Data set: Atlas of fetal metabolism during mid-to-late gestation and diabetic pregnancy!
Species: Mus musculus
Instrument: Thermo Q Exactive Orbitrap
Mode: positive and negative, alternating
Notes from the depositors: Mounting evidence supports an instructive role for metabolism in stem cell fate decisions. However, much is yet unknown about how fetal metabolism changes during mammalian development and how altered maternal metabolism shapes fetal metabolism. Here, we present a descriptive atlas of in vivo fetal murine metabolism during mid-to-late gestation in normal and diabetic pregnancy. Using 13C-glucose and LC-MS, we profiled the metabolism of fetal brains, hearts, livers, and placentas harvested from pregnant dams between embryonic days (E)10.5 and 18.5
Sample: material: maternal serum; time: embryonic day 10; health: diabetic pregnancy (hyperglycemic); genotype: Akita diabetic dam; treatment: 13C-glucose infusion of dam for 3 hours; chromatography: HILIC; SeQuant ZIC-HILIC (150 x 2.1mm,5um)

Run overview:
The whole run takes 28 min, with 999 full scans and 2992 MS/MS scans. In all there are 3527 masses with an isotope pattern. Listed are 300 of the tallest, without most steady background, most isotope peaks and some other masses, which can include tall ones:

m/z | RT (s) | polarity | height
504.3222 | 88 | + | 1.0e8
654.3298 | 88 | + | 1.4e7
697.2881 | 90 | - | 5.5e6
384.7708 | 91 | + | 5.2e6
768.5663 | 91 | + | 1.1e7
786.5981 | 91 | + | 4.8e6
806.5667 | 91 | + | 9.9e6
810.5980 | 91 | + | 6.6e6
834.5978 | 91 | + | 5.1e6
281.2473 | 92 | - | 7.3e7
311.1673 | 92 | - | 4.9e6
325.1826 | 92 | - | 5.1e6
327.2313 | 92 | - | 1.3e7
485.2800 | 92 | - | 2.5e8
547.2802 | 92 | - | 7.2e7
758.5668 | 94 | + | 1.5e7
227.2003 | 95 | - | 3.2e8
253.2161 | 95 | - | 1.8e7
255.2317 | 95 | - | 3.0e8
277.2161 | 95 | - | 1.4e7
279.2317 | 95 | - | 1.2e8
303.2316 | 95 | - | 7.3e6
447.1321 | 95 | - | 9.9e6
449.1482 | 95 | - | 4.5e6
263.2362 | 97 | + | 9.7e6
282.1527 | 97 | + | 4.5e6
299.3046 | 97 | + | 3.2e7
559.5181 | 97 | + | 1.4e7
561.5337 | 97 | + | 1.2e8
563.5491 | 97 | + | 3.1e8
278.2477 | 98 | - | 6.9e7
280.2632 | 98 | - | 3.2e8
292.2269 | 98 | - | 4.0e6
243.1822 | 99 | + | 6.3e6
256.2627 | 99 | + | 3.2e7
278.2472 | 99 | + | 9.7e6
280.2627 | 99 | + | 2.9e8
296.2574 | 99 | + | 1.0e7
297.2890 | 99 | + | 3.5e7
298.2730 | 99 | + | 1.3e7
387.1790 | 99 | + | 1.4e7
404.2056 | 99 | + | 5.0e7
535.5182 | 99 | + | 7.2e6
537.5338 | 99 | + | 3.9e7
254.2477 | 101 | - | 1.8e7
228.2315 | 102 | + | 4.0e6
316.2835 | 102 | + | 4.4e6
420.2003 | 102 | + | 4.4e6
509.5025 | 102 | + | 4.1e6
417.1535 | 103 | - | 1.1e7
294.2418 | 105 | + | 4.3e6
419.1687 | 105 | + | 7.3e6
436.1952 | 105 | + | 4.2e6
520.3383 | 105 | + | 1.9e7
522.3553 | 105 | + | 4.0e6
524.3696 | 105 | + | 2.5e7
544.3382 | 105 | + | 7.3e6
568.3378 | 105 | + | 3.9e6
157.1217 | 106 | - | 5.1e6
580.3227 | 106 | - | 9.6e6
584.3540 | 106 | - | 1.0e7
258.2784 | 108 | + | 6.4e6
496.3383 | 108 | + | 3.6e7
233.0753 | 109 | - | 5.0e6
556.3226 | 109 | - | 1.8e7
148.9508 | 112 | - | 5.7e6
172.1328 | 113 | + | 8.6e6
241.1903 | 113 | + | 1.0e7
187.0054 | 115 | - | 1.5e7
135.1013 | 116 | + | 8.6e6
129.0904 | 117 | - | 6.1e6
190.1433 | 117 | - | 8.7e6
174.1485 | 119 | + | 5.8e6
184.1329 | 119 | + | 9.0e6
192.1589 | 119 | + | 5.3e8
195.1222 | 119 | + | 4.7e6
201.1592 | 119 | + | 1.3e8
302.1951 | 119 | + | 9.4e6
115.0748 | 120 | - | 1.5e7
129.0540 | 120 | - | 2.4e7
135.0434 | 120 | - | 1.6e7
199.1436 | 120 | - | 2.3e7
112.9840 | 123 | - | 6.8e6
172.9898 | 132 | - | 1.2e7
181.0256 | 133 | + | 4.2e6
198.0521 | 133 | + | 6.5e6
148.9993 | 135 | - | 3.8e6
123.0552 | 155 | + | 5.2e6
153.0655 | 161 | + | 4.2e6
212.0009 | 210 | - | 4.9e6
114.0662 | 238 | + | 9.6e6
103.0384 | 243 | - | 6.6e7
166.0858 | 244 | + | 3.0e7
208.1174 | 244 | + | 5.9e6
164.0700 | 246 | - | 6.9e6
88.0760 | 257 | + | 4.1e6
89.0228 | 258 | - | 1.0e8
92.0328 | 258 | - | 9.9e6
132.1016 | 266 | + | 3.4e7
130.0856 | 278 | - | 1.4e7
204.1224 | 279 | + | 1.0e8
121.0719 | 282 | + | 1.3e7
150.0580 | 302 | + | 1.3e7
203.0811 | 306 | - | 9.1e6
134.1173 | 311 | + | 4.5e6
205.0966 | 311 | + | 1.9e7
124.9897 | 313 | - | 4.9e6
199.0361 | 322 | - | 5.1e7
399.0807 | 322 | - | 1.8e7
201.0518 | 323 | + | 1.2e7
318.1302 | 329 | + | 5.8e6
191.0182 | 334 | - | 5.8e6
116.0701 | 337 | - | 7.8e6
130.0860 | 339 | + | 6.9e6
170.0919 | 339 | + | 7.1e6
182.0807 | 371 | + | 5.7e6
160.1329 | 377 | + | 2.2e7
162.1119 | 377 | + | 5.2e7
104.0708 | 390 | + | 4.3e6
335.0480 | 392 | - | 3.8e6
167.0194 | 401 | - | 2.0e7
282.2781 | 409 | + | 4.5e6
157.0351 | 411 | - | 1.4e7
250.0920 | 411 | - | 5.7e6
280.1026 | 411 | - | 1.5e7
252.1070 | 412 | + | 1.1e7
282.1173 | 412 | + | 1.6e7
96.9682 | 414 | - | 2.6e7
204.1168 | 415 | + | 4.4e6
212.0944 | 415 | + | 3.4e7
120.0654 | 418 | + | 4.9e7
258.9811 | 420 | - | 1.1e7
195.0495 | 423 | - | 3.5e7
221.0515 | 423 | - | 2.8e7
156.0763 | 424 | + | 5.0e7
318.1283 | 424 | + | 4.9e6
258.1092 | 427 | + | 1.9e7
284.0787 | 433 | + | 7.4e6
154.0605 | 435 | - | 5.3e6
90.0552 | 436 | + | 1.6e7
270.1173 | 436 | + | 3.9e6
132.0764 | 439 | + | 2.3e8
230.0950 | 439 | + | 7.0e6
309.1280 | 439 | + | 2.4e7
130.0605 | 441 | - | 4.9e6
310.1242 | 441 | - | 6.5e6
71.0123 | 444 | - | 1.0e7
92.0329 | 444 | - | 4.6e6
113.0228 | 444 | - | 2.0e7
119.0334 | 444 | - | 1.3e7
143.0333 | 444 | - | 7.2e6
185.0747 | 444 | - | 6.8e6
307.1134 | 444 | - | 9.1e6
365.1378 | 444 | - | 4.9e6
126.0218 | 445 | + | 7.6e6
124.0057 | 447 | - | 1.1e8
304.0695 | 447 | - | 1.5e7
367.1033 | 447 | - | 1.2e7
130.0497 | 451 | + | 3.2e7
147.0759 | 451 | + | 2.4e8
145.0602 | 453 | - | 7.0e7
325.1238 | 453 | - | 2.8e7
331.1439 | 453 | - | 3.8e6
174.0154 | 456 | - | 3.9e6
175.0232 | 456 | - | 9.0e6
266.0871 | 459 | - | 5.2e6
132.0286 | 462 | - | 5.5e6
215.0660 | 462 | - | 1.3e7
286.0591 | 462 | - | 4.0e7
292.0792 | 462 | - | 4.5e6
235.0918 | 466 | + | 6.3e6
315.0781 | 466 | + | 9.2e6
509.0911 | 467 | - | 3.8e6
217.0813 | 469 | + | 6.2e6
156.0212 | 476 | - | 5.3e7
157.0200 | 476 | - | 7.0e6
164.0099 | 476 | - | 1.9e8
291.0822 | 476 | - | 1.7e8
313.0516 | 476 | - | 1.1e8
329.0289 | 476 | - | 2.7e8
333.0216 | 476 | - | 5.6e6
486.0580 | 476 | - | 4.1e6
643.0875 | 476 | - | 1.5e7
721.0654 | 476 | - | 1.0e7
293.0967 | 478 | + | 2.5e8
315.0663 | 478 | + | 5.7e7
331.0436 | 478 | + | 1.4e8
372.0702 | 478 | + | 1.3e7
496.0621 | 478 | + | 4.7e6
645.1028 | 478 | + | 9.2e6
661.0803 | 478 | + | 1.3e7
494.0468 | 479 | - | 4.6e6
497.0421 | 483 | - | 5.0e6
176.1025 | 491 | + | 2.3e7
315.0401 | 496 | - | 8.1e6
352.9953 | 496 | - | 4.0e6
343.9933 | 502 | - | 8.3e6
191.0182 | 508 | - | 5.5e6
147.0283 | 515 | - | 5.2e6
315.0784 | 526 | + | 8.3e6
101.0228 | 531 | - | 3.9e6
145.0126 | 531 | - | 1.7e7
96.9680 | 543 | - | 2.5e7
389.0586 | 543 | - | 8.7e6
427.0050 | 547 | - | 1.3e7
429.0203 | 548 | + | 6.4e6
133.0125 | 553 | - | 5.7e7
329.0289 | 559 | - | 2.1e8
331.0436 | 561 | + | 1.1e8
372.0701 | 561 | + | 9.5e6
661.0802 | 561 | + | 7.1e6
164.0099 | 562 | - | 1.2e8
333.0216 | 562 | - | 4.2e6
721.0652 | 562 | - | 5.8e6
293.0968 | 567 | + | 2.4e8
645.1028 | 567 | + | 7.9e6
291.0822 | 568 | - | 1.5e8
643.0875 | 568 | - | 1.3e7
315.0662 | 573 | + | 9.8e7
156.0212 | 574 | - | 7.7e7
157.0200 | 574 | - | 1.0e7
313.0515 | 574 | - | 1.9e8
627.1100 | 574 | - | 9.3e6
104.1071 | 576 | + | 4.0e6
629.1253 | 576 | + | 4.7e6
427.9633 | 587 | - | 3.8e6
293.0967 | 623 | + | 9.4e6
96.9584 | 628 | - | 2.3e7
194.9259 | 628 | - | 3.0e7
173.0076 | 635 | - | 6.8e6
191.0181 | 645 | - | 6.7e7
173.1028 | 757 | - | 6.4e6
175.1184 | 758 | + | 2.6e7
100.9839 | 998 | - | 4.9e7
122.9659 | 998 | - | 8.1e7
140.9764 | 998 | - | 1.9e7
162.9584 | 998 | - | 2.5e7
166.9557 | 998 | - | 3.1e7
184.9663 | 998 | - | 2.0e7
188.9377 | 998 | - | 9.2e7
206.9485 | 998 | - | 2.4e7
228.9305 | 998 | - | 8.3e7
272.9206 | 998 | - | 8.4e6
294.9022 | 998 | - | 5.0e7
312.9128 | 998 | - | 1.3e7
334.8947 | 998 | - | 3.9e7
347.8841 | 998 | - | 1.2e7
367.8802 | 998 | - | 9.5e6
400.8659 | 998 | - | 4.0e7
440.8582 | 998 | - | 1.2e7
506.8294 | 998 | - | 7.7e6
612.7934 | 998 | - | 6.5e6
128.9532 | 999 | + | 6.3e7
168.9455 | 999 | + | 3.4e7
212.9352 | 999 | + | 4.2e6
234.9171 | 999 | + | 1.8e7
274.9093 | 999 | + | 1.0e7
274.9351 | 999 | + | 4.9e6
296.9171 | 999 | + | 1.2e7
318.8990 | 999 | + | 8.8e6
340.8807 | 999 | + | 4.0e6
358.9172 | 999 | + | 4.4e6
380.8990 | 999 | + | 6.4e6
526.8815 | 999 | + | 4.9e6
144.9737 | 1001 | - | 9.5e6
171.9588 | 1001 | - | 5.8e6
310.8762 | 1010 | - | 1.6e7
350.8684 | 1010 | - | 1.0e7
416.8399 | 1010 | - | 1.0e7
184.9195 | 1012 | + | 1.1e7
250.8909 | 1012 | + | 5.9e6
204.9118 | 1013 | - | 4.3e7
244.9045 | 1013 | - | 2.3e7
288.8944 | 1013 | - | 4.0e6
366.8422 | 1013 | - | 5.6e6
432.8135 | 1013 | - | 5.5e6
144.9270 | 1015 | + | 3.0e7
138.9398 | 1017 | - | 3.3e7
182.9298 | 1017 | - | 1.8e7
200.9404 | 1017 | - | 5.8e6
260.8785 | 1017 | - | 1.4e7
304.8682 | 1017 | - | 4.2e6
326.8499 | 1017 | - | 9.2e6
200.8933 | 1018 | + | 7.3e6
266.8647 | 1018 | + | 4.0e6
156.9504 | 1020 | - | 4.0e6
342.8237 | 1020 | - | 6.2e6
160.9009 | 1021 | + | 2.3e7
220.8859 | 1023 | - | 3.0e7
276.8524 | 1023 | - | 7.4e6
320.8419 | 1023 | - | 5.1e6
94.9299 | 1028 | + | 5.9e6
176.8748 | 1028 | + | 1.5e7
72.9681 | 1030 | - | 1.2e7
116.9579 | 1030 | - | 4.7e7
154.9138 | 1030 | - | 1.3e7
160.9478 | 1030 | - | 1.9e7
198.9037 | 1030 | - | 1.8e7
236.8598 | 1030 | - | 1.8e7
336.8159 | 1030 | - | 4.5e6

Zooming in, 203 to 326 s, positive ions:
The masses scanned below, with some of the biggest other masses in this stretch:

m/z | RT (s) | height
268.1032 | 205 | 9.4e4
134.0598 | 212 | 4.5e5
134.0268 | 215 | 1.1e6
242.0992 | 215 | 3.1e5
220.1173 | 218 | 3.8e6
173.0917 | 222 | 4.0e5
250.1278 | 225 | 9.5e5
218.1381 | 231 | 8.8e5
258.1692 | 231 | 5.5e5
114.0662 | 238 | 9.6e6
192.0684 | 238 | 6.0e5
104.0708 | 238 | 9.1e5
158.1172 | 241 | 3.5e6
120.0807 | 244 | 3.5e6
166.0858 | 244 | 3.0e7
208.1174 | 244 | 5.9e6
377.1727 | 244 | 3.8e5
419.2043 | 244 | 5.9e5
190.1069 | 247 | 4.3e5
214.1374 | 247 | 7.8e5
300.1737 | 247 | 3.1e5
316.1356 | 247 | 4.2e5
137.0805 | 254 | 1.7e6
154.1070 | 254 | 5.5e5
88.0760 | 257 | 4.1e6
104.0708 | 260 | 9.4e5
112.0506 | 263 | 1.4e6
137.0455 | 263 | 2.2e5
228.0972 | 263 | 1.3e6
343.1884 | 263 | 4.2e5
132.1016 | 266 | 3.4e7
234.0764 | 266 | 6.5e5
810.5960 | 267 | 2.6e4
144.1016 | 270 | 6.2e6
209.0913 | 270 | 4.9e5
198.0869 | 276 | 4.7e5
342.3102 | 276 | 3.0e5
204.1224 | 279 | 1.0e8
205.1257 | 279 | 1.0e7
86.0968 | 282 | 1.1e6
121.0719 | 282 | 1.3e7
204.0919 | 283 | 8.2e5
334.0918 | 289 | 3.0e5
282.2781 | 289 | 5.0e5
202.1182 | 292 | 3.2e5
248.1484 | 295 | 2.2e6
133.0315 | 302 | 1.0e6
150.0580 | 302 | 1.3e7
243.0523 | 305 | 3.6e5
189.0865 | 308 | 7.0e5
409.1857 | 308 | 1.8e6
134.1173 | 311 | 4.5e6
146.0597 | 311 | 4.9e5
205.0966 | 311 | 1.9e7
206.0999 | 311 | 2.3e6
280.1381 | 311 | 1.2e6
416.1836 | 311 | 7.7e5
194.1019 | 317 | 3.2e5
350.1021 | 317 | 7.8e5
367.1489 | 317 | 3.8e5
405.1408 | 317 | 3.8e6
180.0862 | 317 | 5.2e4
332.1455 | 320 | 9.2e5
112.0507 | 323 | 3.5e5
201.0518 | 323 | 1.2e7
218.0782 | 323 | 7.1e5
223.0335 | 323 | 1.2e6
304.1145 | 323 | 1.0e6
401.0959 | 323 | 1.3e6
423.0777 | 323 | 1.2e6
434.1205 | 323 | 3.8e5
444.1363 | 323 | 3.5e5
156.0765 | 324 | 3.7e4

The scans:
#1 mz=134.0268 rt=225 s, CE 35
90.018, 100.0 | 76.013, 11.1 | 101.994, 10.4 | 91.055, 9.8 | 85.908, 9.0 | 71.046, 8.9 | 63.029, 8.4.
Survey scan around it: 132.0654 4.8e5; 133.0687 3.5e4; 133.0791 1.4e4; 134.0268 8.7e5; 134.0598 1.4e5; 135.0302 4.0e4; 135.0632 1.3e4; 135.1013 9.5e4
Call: Best ion formula, uncertain: C4H8NO2S+. Much of the strong signal is not assigned to this ion.

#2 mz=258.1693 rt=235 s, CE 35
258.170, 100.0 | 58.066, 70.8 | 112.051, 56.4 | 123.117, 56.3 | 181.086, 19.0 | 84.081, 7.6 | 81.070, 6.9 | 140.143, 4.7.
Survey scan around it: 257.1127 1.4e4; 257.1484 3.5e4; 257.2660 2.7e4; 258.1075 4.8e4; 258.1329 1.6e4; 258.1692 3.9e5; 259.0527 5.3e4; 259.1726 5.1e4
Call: Best ion formula, uncertain: C13H24NO4+.
Peak formulas, by exact mass: 258.170 precursor | 181.086 C10H13O3+ | 140.143 C9H18N+ loss of C4H6O4 | 123.117 C9H15+ loss of C4H9NO4 | 84.081 C5H10N+ loss of C8H14O4 | 81.070 C6H9+ loss of C7H15NO4 | 58.066 C3H8N+
Ranked candidates for C13H23NO4 [M+H]+: 4-oxo-4-(2,2,6,6-tetramethylpiperidin-4-yl)oxybutanoic acid, CC1(C)CC(OC(=O)CCC(=O)O)CC(C)(C)N1: 0.43 | something else: 0.57

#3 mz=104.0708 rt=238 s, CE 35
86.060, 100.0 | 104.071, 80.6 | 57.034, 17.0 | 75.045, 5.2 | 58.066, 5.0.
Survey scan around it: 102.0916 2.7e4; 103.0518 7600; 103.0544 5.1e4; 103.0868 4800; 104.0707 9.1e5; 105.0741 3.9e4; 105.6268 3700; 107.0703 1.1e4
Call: Tentatively 3-aminoisobutanoic acid, CC(CN)C(=O)O or a related isomer (C4H9NO2, [M+H]+).
Peak formulas, by exact mass: 104.071 precursor | 86.060 C4H8NO+ loss of H2O | 75.045 C3H7O2+ loss of CH3N | 58.066 C3H8N+ loss of CH2O2 | 57.034 C3H5O+ loss of CH5NO
Ranked candidates for C4H9NO2 [M+H]+: 3-aminoisobutanoic acid, CC(CN)C(=O)O: 0.40 | something else: 0.60

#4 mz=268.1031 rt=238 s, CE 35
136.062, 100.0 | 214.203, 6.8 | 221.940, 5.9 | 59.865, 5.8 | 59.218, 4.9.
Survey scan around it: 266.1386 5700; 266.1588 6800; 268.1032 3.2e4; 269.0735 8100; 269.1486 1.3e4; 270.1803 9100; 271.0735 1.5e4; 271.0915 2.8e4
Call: C10H14N5O4+; most likely C10H13N5O4 as [M+H]+. No structure assigned.
Peak formulas, by exact mass: 136.062 C5H6N5+ loss of C5H8O4
Ranked candidates for C10H13N5O4 [M+H]+: Adenosine, Nc1ncnc2c1ncn2C1OC(CO)C(O)C1O: 0.27 | 2-(hydroxymethyl)-5-(2-imino-1H-purin-9-yl)oxolane-3,4-diol, N=c1nc2c(c[nH]1)ncn2C1OC(CO)C(O)C1O: 0.04 | something else: 0.69

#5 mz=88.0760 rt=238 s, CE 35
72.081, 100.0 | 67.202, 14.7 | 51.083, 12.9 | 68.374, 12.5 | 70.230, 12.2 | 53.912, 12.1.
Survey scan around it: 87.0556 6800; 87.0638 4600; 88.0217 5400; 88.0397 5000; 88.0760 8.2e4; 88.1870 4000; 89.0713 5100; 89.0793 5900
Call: The ion is C4H10NO+. This scan alone may not settle the call.

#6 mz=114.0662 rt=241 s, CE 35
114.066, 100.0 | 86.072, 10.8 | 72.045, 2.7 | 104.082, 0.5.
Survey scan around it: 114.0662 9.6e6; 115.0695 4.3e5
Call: Likely Creatinine, CN1CC(=O)NC1=N (C4H7N3O, [M+H]+).
Peak formulas, by exact mass: 114.066 precursor | 86.072 C3H8N3+ loss of CO | 72.045 C3H6NO+ loss of CH2N2
Ranked candidates: Creatinine, CN1CC(=O)NC1=N as [M+H]+: 0.71 | Creatine, CN(CC(=O)O)C(=N)N as [M+H-H2O]+: 0.05 | something else: 0.24

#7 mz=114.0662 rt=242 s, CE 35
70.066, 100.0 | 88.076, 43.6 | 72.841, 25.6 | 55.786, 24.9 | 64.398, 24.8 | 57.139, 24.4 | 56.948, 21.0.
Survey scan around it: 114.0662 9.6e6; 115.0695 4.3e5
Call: Best ion formula, uncertain: C4H8N3O+. Much of the strong signal is not assigned to this ion.

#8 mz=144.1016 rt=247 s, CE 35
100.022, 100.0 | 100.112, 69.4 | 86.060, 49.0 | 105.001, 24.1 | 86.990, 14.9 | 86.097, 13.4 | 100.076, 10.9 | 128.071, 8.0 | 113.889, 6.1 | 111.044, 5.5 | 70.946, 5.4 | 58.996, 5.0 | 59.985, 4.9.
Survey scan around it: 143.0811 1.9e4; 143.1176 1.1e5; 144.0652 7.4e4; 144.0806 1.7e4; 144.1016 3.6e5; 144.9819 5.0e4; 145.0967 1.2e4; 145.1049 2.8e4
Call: The ion is C7H14NO2+.
Peak formulas, by exact mass: 128.071 C6H10NO2+ loss of CH4 | 100.112 C6H14N+ loss of CO2 | 100.076 C5H10NO+ loss of C2H4O | 86.097 C5H12N+ loss of C2H2O2 | 86.060 C4H8NO+ loss of C3H6O

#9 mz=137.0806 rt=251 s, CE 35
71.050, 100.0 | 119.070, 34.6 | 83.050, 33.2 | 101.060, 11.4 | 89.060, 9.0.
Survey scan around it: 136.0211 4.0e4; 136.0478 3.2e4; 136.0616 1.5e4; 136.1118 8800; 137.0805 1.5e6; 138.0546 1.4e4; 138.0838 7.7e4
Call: Likely Pentaerythritol, OCC(CO)(CO)CO (C5H12O4, [M+H]+). Likely class: Organooxygen compounds.
Peak formulas, by exact mass: 119.070 C5H11O3+ loss of H2O | 101.060 C5H9O2+ loss of 2 H2O | 89.060 C4H9O2+ loss of CH4O2 | 83.050 C5H7O+ loss of 3 H2O | 71.050 C4H7O+
Ranked candidates for C5H12O4 [M+H]+: Pentaerythritol, OCC(CO)(CO)CO: 0.73 | 2-Methylerythritol, CC(O)(CO)C(O)CO: 0.04 | something else: 0.23

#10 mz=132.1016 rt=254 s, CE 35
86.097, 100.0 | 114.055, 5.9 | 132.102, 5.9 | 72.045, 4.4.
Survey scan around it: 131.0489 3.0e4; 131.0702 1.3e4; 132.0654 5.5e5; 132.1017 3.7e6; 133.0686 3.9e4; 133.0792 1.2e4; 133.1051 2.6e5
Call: C6H14NO2+; most likely C6H13NO2 as [M+H]+. No structure assigned. Likely class: Carboxylic acids and derivatives.
Peak formulas, by exact mass: 132.102 precursor | 86.097 C5H12N+ loss of CH2O2 | 72.045 C3H6NO+ loss of C3H8O
Ranked candidates for C6H13NO2 [M+H]+: Isoleucine, CCC(C)C(N)C(=O)O: 0.27 | Leucine, CC(C)CC(N)C(=O)O: 0.04 | something else: 0.69

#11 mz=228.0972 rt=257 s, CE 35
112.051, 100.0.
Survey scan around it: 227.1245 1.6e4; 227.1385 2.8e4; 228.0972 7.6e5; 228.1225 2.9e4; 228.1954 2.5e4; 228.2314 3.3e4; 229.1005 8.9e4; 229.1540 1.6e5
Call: Likely Deoxycytidine, N=c1ccn(C2CC(O)C(CO)O2)c(O)n1 (C9H13N3O4, [M+H]+).
Peak formulas, by exact mass: 112.051 C4H6N3O+ (piece *n1ccc(=N)nc1O)
Ranked candidates for C9H13N3O4 [M+H]+: Deoxycytidine, N=c1ccn(C2CC(O)C(CO)O2)c(O)n1: 0.78 | something else: 0.22

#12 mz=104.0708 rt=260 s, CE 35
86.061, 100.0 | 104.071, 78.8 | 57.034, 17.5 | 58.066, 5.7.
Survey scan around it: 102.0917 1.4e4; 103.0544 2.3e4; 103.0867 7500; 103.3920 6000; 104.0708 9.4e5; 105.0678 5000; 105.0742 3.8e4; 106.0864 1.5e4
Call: Tentatively 3-aminoisobutanoic acid, CC(CN)C(=O)O or a related isomer (C4H9NO2, [M+H]+).
Peak formulas, by exact mass: 104.071 precursor | 86.061 C4H8NO+ loss of H2O | 58.066 C3H8N+ loss of CH2O2 | 57.034 C3H5O+ loss of CH5NO
Ranked candidates for C4H9NO2 [M+H]+: 3-aminoisobutanoic acid, CC(CN)C(=O)O: 0.40 | something else: 0.60

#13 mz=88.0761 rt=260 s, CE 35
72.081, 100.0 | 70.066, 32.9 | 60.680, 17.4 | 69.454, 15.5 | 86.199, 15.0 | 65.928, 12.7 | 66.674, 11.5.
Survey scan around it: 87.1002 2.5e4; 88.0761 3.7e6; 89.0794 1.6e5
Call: The ion is C4H10NO+. This scan alone may not settle the call.

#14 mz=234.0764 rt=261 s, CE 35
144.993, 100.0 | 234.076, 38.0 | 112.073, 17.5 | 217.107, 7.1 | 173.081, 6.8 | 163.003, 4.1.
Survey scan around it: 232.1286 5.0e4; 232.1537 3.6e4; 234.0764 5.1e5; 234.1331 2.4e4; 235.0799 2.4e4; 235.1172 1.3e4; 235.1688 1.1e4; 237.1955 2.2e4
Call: [M+Na]+ of C7H17NO4S; best candidate, uncertain: C[N+](C)(CCO)CCCS(=O)(=O)[O-]. Likely class: Organic sulfonic acids and derivatives.
Peak formulas, by exact mass: 234.076 precursor | 163.003 C3H8NaO4S+ loss of C4H9N | 144.993 C3H6NaO3S+ loss of C4H11NO | 112.073 C4H11NNaO+ loss of C3H6O3S
Ranked candidates for C7H17NO4S [M+Na]+: C[N+](C)(CCO)CCCS(=O)(=O)[O-]: 0.59 | something else: 0.41

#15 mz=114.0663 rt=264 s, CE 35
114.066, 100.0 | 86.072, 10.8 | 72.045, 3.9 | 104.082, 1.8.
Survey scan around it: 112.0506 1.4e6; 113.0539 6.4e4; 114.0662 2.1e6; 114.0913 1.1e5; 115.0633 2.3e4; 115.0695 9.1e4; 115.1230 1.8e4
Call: Likely Creatinine, CN1CC(=O)NC1=N (C4H7N3O, [M+H]+).
Peak formulas, by exact mass: 114.066 precursor | 86.072 C3H8N3+ loss of CO | 72.045 C3H6NO+ loss of CH2N2
Ranked candidates: Creatinine, CN1CC(=O)NC1=N as [M+H]+: 0.71 | Creatine, CN(CC(=O)O)C(=N)N as [M+H-H2O]+: 0.05 | something else: 0.24

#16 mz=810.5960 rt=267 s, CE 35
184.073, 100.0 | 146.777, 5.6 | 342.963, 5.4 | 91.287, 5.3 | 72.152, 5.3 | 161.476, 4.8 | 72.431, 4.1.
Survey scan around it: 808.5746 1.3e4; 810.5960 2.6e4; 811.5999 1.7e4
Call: Lipid PC 38:4 (C46H84NO8P, [M+H]+); chains and positions are not fixed. This scan alone may not settle the call.
Peak formulas, by exact mass: 184.073 C5H15NO4P+

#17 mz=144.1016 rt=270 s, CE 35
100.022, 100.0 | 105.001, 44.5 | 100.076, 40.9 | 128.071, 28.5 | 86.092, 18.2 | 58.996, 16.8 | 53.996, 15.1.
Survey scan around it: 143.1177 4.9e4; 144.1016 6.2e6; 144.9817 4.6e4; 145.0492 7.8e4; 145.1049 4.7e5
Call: The ion is C7H14NO2+. Much of the strong signal is not assigned to this ion.

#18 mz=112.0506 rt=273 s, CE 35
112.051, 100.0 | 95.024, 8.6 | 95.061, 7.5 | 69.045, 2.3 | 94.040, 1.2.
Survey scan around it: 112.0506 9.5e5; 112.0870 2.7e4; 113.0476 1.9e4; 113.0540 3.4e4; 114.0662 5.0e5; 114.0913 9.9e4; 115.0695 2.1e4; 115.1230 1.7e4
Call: This mass peaks at the same time as that of scan 11, whose fragments include this mass, so it may be a piece formed before the scan. From this scan alone: Likely Cytosine, N=c1ccnc(O)[nH]1 (C4H5N3O, [M+H]+). Likely class: Diazines.
Peak formulas, by exact mass: 112.051 precursor | 95.024 C4H3N2O+ loss of NH3 | 94.040 C4H4N3+ loss of H2O | 69.045 C3H5N2+ loss of HNCO
Ranked candidates for C4H5N3O [M+H]+: Cytosine, N=c1ccnc(O)[nH]1: 0.78 | something else: 0.22

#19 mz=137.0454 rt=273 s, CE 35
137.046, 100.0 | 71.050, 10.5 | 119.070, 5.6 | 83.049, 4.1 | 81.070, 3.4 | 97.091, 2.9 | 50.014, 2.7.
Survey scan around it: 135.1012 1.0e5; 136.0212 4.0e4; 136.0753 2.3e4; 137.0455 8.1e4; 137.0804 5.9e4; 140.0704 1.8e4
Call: The ion is C5H5N4O+. This scan alone may not settle the call.

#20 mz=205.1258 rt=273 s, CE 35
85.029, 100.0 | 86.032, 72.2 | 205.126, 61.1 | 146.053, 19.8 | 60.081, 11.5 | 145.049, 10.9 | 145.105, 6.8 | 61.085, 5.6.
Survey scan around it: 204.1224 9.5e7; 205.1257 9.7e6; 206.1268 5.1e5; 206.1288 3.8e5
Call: The ion is C9H18NO4+. Likely class: Carboxylic acids and derivatives. What was isolated is the M+1 isotope of that ion.

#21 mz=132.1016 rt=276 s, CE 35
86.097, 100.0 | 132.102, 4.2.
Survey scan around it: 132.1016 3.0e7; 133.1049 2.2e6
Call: C6H14NO2+; most likely C6H13NO2 as [M+H]+. No structure assigned.
Peak formulas, by exact mass: 132.102 precursor | 86.097 C5H12N+ loss of CH2O2
Ranked candidates for C6H13NO2 [M+H]+: Leucine, CC(C)CC(N)C(=O)O: 0.32 | Isoleucine, CCC(C)C(N)C(=O)O: 0.09 | Norleucine, CCCCC(N)C(=O)O: 0.04 | something else: 0.55

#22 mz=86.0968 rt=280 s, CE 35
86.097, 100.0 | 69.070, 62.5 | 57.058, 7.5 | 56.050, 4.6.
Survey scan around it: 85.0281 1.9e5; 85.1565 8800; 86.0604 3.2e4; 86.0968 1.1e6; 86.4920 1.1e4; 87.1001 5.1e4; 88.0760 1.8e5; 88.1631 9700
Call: C5H12N+; most likely C5H11N as [M+H]+. No structure assigned.
Peak formulas, by exact mass: 86.097 precursor | 69.070 C5H9+ loss of NH3 | 56.050 C3H6N+ loss of C2H6

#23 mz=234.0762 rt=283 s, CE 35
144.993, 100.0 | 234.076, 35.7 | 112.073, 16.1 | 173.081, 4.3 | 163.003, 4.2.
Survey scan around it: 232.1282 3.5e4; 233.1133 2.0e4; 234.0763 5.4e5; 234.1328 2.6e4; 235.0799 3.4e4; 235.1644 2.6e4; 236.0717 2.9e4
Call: [M+Na]+ of C7H17NO4S; best candidate, uncertain: C[N+](C)(CCO)CCCS(=O)(=O)[O-]. Likely class: Organic sulfonic acids and derivatives.
Peak formulas, by exact mass: 234.076 precursor | 163.003 C3H8NaO4S+ loss of C4H9N | 144.993 C3H6NaO3S+ loss of C4H11NO | 112.073 C4H11NNaO+ loss of C3H6O3S
Ranked candidates for C7H17NO4S [M+Na]+: C[N+](C)(CCO)CCCS(=O)(=O)[O-]: 0.59 | something else: 0.41

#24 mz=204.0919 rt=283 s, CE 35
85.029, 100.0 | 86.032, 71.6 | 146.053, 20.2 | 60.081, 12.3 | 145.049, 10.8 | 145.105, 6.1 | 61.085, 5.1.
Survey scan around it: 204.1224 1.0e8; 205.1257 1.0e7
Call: By mass alone: 60.081 C3H10N+. The spectrum may be mixed.

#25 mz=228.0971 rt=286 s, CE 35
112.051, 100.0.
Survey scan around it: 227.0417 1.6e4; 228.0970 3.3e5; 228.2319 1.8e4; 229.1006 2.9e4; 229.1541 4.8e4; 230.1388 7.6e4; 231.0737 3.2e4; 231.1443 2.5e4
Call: Likely Deoxycytidine, N=c1ccn(C2CC(O)C(CO)O2)c(O)n1 (C9H13N3O4, [M+H]+).
Peak formulas, by exact mass: 112.051 C4H6N3O+ (piece *n1ccc(=N)nc1O)
Ranked candidates for C9H13N3O4 [M+H]+: Deoxycytidine, N=c1ccn(C2CC(O)C(CO)O2)c(O)n1: 0.78 | something else: 0.22

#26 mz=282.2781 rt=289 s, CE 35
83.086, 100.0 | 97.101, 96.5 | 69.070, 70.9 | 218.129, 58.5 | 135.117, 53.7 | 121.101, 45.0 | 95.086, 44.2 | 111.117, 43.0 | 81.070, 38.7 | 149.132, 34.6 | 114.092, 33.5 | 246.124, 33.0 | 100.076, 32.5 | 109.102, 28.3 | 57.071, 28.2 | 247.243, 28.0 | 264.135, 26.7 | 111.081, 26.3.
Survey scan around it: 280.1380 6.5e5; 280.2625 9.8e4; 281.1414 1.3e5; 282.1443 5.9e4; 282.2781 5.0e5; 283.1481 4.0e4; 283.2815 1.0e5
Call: C18H36NO+; most likely C18H35NO as [M+H]+. No structure assigned. Likely class: Fatty Acyls.
Peak formulas, by exact mass: 247.243 C18H31+ loss of H2O + NH3 | 149.132 C11H17+ | 135.117 C10H15+ | 121.101 C9H13+ | 114.092 C6H12NO+ loss of C12H24 | 111.117 C8H15+ loss of C10H21NO | 111.081 C7H11O+ loss of C11H25N | 109.102 C8H13+ loss of C10H23NO | 100.076 C5H10NO+ loss of C13H26 | 97.101 C7H13+ loss of C11H23NO | 95.086 C7H11+ loss of C11H25NO | 83.086 C6H11+ loss of C12H25NO | 81.070 C6H9+ | 69.070 C5H9+ | 57.071 C4H9+

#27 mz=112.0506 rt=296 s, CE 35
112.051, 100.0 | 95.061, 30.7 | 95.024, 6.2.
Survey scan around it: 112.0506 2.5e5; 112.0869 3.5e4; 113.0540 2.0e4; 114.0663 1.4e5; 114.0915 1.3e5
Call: This mass peaks at the same time as that of scan 11, whose fragments include this mass, so it may be a piece formed before the scan. Without that clue: The ion is C4H6N3O+.

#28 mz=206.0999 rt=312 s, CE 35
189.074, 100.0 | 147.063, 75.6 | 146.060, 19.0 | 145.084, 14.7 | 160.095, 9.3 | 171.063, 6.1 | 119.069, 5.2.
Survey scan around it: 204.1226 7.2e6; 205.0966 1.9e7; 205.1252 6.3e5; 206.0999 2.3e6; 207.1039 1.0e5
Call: The ion is C11H13N2O2+. What was isolated is the M+1 isotope of that ion.

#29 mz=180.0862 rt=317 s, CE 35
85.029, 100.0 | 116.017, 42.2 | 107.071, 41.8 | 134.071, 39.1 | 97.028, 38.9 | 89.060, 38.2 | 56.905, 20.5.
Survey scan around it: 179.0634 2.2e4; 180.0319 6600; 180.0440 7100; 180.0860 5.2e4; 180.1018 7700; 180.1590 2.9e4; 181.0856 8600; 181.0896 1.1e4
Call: By mass alone: 134.071 C7H8N3+, 107.071 C4H11O3+, 89.060 C4H9O2+. Commonly read as 89.060 (polyethylene glycol unit), though other structures fit.

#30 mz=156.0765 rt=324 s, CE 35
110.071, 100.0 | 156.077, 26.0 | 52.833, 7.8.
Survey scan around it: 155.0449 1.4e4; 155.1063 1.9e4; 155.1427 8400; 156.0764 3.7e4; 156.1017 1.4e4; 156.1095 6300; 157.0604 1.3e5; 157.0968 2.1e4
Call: Likely histidine, NC(Cc1c[nH]cn1)C(=O)O (C6H9N3O2, [M+H]+). Likely class: Carboxylic acids and derivatives. This scan alone may not settle the call.
Peak formulas, by exact mass: 156.077 precursor | 110.071 C5H8N3+ histidine immonium
Ranked candidates for C6H9N3O2 [M+H]+: histidine, NC(Cc1c[nH]cn1)C(=O)O: 0.86 | something else: 0.14

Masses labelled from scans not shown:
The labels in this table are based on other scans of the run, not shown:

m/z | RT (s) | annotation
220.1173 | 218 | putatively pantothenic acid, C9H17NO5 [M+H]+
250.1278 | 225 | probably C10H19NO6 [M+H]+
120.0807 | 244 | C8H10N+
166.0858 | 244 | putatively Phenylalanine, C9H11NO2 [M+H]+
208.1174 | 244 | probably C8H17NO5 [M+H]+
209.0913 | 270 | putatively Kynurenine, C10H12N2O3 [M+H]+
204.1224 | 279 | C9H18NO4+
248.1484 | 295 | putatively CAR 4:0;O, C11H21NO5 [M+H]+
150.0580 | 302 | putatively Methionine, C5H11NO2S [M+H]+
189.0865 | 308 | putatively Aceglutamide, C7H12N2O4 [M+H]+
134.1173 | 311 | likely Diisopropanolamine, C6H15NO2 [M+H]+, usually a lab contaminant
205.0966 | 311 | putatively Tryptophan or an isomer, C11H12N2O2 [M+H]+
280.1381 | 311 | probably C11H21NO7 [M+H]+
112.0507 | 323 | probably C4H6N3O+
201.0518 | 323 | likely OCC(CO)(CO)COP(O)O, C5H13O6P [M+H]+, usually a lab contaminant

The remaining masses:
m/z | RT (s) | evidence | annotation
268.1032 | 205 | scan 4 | probably C10H13N5O4 [M+H]+
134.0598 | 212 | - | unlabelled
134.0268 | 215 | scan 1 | tentatively C4H8NO2S+ (the spectrum may be mixed)
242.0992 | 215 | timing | probably [M+Na]+ of the molecule that gives 220.1173 (putatively pantothenic acid)
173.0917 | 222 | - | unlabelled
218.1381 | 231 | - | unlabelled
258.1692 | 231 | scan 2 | tentatively C13H24NO4+
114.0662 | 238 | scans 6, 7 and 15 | likely Creatinine, C4H7N3O [M+H]+
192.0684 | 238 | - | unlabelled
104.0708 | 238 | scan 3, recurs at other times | tentatively 3-aminoisobutanoic acid or an isomer, C4H9NO2 [M+H]+ (perhaps background, or a peak's tail)
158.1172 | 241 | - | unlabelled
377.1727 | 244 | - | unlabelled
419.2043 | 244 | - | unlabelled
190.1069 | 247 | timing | probably [M+H-H2O]+ of the molecule that gives 208.1174 (C8H17NO5)
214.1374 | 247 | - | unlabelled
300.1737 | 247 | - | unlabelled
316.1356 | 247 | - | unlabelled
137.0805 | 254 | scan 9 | likely Pentaerythritol, C5H12O4 [M+H]+
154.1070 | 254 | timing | probably [M+NH4]+ of the molecule that gives 137.0805 (likely Pentaerythritol)
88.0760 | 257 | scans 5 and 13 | probably C4H10NO+
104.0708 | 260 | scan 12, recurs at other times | tentatively 3-aminoisobutanoic acid or an isomer, C4H9NO2 [M+H]+ (perhaps background, or a peak's tail)
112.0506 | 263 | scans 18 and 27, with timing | likely Cytosine, C4H5N3O [M+H]+, though it may just be an in-source fragment of the molecule that gives 228.0972 (likely Deoxycytidine)
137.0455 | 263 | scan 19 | probably C5H5N4O+
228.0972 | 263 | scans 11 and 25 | likely Deoxycytidine, C9H13N3O4 [M+H]+
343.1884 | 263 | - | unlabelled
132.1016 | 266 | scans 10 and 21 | probably C6H13NO2 [M+H]+
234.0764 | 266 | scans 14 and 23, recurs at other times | tentatively C[N+](C)(CCO)CCCS(=O)(=O)[O-], C7H17NO4S [M+Na]+, usually a lab contaminant (perhaps background, or a peak's tail)
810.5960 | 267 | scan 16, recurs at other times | likely PC 38:4, C46H84NO8P [M+H]+ (perhaps background, or a peak's tail)
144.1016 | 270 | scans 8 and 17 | C7H14NO2+
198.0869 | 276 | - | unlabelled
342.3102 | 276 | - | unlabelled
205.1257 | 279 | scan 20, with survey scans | probably an isotope peak of 204.1224
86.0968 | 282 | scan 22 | probably C5H11N [M+H]+
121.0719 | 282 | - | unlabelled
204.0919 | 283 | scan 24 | unlabelled
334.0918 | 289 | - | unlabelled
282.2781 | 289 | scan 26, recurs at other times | probably C18H35NO [M+H]+ (perhaps background, or a peak's tail)
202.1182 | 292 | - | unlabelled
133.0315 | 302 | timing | probably [M+H-NH3]+ of the molecule that gives 150.0580 (putatively Methionine)
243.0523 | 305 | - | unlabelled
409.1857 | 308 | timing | probably [2M+H]+ of the molecule that gives 205.0966 (putatively Tryptophan or an isomer)
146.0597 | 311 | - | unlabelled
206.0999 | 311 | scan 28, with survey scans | probably an isotope peak of 205.0966
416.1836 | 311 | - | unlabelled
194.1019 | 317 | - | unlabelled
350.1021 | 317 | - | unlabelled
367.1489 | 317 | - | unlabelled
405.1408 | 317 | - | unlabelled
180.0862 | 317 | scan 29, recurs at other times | unlabelled (perhaps background, or a peak's tail)
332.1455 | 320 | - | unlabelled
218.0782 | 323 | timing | probably [M+NH4]+ of the molecule that gives 201.0518 (likely OCC(CO)(CO)COP(O)O), usually a lab contaminant
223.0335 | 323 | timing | probably [M+Na]+ of the molecule that gives 201.0518 (likely OCC(CO)(CO)COP(O)O), usually a lab contaminant
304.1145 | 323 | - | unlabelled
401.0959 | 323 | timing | probably [2M+H]+ of the molecule that gives 201.0518 (likely OCC(CO)(CO)COP(O)O), usually a lab contaminant
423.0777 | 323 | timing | probably [2M+Na]+ of the molecule that gives 201.0518 (likely OCC(CO)(CO)COP(O)O), usually a lab contaminant
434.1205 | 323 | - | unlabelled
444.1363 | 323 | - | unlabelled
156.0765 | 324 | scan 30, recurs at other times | likely histidine, C6H9N3O2 [M+H]+ (perhaps background, or a peak's tail)

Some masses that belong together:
- At 218 s, 2 masses probably come from one molecule, putatively pantothenic acid (C9H17NO5): 220.1173 [M+H]+ and 242.0992 [M+Na]+.
- At 244 s, 2 masses probably come from one molecule, C8H17NO5: 208.1174 [M+H]+ and 190.1069 [M+H-H2O]+.
- At 254 s, 2 masses probably come from one molecule, likely Pentaerythritol (C5H12O4): 137.0805 [M+H]+ and 154.1070 [M+NH4]+.
- At 302 s, 2 masses probably come from one molecule, putatively Methionine (C5H11NO2S): 150.0580 [M+H]+ and 133.0315 [M+H-NH3]+.
- At 311 s, 2 masses probably come from one molecule, putatively Tryptophan or an isomer (C11H12N2O2): 205.0966 [M+H]+ and 409.1857 [2M+H]+.
- At 323 s, 5 masses probably come from one molecule, likely OCC(CO)(CO)COP(O)O (C5H13O6P), usually a lab contaminant: 201.0518 [M+H]+, 223.0335 [M+Na]+, 218.0782 [M+NH4]+, 401.0959 [2M+H]+ and 423.0777 [2M+Na]+.